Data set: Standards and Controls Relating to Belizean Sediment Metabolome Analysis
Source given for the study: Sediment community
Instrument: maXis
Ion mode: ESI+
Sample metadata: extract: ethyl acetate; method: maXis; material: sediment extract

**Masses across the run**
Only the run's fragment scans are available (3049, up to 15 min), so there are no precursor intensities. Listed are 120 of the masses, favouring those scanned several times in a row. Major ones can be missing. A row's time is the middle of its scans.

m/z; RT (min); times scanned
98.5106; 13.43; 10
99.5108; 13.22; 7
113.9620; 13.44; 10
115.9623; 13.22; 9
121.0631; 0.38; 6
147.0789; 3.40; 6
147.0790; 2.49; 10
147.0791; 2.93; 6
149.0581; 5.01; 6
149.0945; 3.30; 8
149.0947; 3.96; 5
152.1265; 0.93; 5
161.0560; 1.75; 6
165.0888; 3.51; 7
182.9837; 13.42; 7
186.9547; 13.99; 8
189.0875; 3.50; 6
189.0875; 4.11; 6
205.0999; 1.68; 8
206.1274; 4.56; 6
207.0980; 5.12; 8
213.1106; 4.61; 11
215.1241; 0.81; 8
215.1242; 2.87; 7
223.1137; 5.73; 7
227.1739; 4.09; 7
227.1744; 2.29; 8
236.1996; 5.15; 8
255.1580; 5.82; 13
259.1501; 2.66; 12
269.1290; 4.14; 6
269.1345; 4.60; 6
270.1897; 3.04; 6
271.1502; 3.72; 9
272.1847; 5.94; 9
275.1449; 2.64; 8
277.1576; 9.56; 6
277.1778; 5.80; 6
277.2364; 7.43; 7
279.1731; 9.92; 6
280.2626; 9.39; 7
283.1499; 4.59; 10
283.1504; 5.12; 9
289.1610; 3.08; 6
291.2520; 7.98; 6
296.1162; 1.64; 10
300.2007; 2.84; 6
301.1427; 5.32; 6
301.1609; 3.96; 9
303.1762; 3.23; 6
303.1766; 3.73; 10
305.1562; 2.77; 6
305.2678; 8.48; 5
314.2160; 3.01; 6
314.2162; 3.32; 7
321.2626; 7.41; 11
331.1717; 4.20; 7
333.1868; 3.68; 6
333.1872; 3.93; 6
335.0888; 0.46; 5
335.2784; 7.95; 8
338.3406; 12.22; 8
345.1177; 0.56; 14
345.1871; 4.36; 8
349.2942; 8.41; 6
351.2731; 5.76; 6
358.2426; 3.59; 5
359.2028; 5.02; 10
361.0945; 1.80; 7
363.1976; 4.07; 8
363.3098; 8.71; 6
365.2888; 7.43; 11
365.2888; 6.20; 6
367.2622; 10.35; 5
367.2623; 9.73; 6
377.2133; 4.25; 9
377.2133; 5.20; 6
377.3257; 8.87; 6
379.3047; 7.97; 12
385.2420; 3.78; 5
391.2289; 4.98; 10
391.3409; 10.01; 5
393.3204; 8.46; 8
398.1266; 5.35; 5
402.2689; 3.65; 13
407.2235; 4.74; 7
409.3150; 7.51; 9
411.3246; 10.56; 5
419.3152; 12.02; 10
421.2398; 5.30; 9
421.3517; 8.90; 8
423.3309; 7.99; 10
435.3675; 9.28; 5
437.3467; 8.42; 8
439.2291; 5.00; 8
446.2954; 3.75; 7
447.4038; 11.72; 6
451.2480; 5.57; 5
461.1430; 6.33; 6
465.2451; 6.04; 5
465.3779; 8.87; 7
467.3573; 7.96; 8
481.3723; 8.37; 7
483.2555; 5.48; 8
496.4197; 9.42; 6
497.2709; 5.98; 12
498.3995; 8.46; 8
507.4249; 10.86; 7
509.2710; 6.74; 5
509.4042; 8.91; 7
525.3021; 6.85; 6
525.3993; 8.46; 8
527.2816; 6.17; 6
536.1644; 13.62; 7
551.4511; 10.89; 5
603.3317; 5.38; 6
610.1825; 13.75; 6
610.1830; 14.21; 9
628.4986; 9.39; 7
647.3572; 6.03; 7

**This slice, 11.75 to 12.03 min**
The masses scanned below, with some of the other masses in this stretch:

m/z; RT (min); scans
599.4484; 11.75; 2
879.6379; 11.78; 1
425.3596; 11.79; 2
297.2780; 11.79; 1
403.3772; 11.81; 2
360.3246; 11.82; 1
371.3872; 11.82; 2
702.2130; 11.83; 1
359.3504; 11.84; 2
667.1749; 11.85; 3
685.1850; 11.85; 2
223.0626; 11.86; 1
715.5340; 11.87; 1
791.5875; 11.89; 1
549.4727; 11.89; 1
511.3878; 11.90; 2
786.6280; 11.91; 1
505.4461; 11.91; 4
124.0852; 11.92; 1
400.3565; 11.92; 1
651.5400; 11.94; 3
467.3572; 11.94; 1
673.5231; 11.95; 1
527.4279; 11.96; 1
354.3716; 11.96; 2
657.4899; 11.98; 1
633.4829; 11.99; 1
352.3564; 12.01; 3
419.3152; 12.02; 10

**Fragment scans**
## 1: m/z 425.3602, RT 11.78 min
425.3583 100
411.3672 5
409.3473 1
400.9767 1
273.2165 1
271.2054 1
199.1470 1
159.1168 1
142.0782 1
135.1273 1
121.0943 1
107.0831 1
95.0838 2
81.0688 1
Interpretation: Ion formula probably C24H50NaO4+. Another ion of the same compound would help confirm this.

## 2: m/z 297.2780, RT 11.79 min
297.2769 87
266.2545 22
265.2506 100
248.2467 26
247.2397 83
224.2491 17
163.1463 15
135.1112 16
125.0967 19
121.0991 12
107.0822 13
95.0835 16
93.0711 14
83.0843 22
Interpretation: C19H37O2+; most likely C19H36O2 as [M+H]+. No structure assigned. (p = 0.80). Likely class: Fatty Acyls.
Peak assignments: 297.2769 C19H37O2+ precursor | 265.2506 C18H33O+ | 247.2397 C18H31+ | 163.1463 C12H19+ | 83.0843 C6H11+

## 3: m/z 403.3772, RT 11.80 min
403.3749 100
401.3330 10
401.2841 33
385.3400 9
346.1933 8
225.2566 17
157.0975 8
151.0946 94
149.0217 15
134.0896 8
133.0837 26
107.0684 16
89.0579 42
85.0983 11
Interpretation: C24H51O4+; most likely C24H50O4 as [M+H]+. No structure assigned.

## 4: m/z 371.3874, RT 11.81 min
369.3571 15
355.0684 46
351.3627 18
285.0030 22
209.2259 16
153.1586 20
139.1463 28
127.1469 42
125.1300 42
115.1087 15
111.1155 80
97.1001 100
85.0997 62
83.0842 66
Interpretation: Ion formula probably C24H51O2+. (p = 0.54).
Peak assignments: 139.1463 C10H19+ | 127.1469 C9H19+ | 111.1155 C8H15+ | 97.1001 C7H13+ | 85.0997 C6H13+ | 83.0842 C6H11+

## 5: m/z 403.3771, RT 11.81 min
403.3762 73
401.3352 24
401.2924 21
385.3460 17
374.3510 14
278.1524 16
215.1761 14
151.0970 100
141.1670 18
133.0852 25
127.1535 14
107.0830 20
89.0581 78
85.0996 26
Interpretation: C24H51O4+; most likely C24H50O4 as [M+H]+. No structure assigned. Much of the strong signal is not assigned to this ion.

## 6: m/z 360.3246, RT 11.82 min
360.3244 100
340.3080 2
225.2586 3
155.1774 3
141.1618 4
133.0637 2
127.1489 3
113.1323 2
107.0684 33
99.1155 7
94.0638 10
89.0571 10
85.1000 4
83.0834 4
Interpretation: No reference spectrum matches. Formula: undetermined. By mass alone: 113.1323 C8H17+, 99.1155 C7H15+, 94.0638 C6H8N+, 85.1000 C6H13+.

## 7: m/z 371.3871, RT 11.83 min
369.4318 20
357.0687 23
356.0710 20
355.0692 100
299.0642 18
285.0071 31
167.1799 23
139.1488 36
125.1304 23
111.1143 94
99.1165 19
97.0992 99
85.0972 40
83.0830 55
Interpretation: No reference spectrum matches. Formula: undetermined. By mass alone: 99.1165 C7H15+.

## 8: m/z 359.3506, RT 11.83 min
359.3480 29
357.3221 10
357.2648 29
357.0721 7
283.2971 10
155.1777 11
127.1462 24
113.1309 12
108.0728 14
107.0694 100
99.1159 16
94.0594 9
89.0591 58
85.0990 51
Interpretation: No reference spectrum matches. Formula: undetermined. By mass alone: 155.1777 C11H23+, 107.0694 C4H11O3+, 99.1159 C7H15+, 89.0591 C4H9O2+. Often a marker: 89.0591 (polyethylene glycol unit); isomers are possible.

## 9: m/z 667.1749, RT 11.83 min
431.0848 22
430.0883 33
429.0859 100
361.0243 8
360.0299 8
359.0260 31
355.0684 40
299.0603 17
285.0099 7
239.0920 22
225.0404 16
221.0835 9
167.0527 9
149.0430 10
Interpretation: Reads as siloxane background ion. (p = 0.95)

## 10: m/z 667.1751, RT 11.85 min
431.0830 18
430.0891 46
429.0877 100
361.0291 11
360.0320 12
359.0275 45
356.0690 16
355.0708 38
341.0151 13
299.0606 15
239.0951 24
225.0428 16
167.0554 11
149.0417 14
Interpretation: Reads as siloxane background ion. (p = 0.95)

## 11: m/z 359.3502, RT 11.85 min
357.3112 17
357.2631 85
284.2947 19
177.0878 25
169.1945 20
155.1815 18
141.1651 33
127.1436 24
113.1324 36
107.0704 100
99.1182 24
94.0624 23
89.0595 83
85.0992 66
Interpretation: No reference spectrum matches. Formula: undetermined. By mass alone: 169.1945 C12H25+, 113.1324 C8H17+, 89.0595 C4H9O2+. Often a marker: 89.0595 (polyethylene glycol unit); isomers are possible.

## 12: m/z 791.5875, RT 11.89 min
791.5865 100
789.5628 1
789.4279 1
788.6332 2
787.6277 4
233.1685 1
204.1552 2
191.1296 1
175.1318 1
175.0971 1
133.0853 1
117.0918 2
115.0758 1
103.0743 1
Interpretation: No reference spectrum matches. Formula: undetermined. By mass alone: 133.0853 C6H13O3+. Often a marker: 133.0853 (polyethylene glycol unit); isomers are possible.

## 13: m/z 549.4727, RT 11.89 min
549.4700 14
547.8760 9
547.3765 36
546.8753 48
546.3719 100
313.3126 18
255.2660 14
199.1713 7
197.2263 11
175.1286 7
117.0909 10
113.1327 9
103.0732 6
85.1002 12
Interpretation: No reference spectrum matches. Formula: undetermined. By mass alone: 117.0909 C6H13O2+, 85.1002 C6H13+.

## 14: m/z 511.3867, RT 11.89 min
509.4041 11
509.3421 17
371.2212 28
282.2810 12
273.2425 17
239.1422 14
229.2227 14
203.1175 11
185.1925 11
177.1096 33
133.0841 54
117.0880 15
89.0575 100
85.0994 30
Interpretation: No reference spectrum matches. Formula: undetermined.

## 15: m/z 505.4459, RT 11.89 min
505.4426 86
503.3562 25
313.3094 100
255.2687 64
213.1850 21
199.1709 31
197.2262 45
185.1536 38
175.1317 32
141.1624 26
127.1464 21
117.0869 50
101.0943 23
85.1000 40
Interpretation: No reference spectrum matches. Formula: undetermined. By mass alone: 141.1624 C10H21+, 85.1000 C6H13+.

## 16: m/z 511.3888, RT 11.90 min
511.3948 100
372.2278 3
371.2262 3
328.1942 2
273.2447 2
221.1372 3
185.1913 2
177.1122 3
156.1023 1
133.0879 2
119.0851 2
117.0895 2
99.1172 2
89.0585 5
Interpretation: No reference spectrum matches. Formula: undetermined. By mass alone: 119.0851 C9H11+, 89.0585 C4H9O2+. Often a marker: 89.0585 (polyethylene glycol unit); isomers are possible.

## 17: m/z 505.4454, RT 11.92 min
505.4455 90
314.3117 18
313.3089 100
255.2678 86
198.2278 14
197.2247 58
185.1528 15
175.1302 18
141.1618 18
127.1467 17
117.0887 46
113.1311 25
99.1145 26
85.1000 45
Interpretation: Ion formula probably C29H61O6+. (p = 0.55).
Peak assignments: 505.4455 C29H61O6+ precursor | 313.3089 C20H41O2+ | 197.2247 C14H29+ | 185.1528 C11H21O2+ | 127.1467 C9H19+ | 113.1311 C8H17+ | 85.1000 C6H13+
Structure candidates for C29H60O6 [M+H]+, most likely first: CCCCCCCCCCCCCCOCC(C)OCC(C)OCC(C)OCC(C)OCC(C)O (in silico), p=0.14 | something else, p=0.86

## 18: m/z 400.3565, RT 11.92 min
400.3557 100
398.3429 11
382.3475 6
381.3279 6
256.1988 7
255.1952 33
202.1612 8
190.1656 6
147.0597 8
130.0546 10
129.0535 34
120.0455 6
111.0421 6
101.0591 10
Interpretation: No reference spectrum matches. Formula: undetermined. By mass alone: 101.0591 C5H9O2+.

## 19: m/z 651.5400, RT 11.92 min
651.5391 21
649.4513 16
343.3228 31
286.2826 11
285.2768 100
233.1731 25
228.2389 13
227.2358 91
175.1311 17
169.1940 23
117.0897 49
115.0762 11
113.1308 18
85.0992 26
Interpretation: C36H75O9+; most likely C36H74O9 as [M+H]+. No structure assigned. (p = 0.93). Likely class: Organooxygen compounds.
Peak assignments: 651.5391 C36H75O9+ precursor | 285.2768 C18H37O2+ | 233.1731 C12H25O4+ | 227.2358 C15H31O+ | 175.1311 C9H19O3+ | 169.1940 C12H25+ | 117.0897 C6H13O2+ | 113.1308 C8H17+
Structure candidates for C36H74O9 [M+H]+, most likely first: CCCCCCCCCCCCOC(C)COC(C)COC(C)COC(C)COC(C)COC(C)COC(C)COC(C)CO, p=0.12 | CCCCCCCCCCCCOCC(C)OCC(C)OCC(C)OCC(C)OCC(C)OCC(C)OCC(C)OCC(C)O (in silico), p=0.09 | something else, p=0.79

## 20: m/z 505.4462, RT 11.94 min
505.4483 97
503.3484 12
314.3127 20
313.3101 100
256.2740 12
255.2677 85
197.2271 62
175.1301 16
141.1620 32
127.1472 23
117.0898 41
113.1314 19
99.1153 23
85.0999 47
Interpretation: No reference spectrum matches. Formula: undetermined. By mass alone: 127.1472 C9H19+, 113.1314 C8H17+, 85.0999 C6H13+.

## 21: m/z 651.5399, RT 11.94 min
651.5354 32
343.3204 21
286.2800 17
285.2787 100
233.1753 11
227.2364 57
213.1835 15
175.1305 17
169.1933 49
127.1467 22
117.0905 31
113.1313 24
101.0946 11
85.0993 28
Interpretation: C36H75O9+; most likely C36H74O9 as [M+H]+. No structure assigned.

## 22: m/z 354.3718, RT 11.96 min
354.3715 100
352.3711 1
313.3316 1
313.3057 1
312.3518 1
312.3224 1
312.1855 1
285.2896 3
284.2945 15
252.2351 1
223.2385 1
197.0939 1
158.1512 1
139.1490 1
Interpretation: Ion formula probably C23H48NO+.

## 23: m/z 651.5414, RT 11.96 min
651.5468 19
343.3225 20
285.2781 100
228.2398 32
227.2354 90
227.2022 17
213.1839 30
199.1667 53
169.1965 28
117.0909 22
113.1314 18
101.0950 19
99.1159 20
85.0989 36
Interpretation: C36H75O9+; most likely C36H74O9 as [M+H]+. No structure assigned.

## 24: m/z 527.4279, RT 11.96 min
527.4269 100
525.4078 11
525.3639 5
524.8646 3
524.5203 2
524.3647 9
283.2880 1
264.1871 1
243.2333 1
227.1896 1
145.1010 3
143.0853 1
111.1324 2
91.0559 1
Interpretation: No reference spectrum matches. Formula: undetermined.

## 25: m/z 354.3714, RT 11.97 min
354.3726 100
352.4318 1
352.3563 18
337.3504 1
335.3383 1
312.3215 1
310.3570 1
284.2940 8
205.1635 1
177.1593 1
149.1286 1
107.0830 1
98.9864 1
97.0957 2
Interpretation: Ion formula probably C23H48NO+.

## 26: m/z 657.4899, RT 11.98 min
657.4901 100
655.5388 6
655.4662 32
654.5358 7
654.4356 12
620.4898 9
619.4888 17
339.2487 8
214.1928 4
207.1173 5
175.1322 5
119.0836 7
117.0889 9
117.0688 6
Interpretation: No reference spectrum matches. Formula: undetermined. By mass alone: 117.0688 C9H9+.

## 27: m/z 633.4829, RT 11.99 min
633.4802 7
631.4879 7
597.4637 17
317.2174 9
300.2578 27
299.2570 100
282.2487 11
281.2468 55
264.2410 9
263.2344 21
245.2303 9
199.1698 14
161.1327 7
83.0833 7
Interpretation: Ion formula probably C35H70O7P+. (p = 0.57). Likely class: Glycerophospholipids.
Peak assignments: 633.4802 C35H70O7P+ precursor | 299.2570 C18H35O3+ | 281.2468 C18H33O2+ | 263.2344 C18H31O+

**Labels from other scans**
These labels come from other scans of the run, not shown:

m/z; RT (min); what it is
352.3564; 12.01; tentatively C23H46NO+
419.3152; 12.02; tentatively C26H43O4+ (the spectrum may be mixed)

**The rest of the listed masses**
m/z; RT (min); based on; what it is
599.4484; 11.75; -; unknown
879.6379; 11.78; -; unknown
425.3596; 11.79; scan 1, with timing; probably [M+Na]+ of the molecule that gives 403.3772 (C24H50O4), in a PEG-type series, so probably a contaminant
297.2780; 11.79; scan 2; probably C19H36O2 [M+H]+
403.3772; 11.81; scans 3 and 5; probably C24H50O4 [M+H]+, in a PEG-type series, so probably a contaminant
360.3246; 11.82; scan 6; unknown
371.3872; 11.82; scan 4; tentatively C24H51O2+
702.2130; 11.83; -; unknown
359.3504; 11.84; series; likely an ethoxylated polymer, one of a series 44.026 Da apart in neutral mass
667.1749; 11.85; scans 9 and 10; probably a siloxane background ion
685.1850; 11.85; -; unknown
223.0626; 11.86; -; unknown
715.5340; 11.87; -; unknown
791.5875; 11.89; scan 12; unknown
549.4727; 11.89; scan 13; unknown
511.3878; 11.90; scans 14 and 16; unknown
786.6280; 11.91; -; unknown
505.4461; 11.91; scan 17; tentatively C29H61O6+
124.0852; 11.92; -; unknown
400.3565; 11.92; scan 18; unknown
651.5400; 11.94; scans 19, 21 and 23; probably C36H74O9 [M+H]+
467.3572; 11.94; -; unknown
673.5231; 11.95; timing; probably [M+Na]+ of the molecule that gives 651.5400 (C36H74O9)
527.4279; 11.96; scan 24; unknown
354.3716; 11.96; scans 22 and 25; tentatively C23H48NO+
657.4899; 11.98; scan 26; unknown
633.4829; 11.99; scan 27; tentatively C35H70O7P+

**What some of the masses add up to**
- At 11.81 min, 2 masses probably come from one molecule, C24H50O4, in a PEG-type series, so probably a contaminant: 403.3772 [M+H]+ and 425.3596 [M+Na]+.
- At 11.94 min, 2 masses probably come from one molecule, C36H74O9: 651.5400 [M+H]+ and 673.5231 [M+Na]+.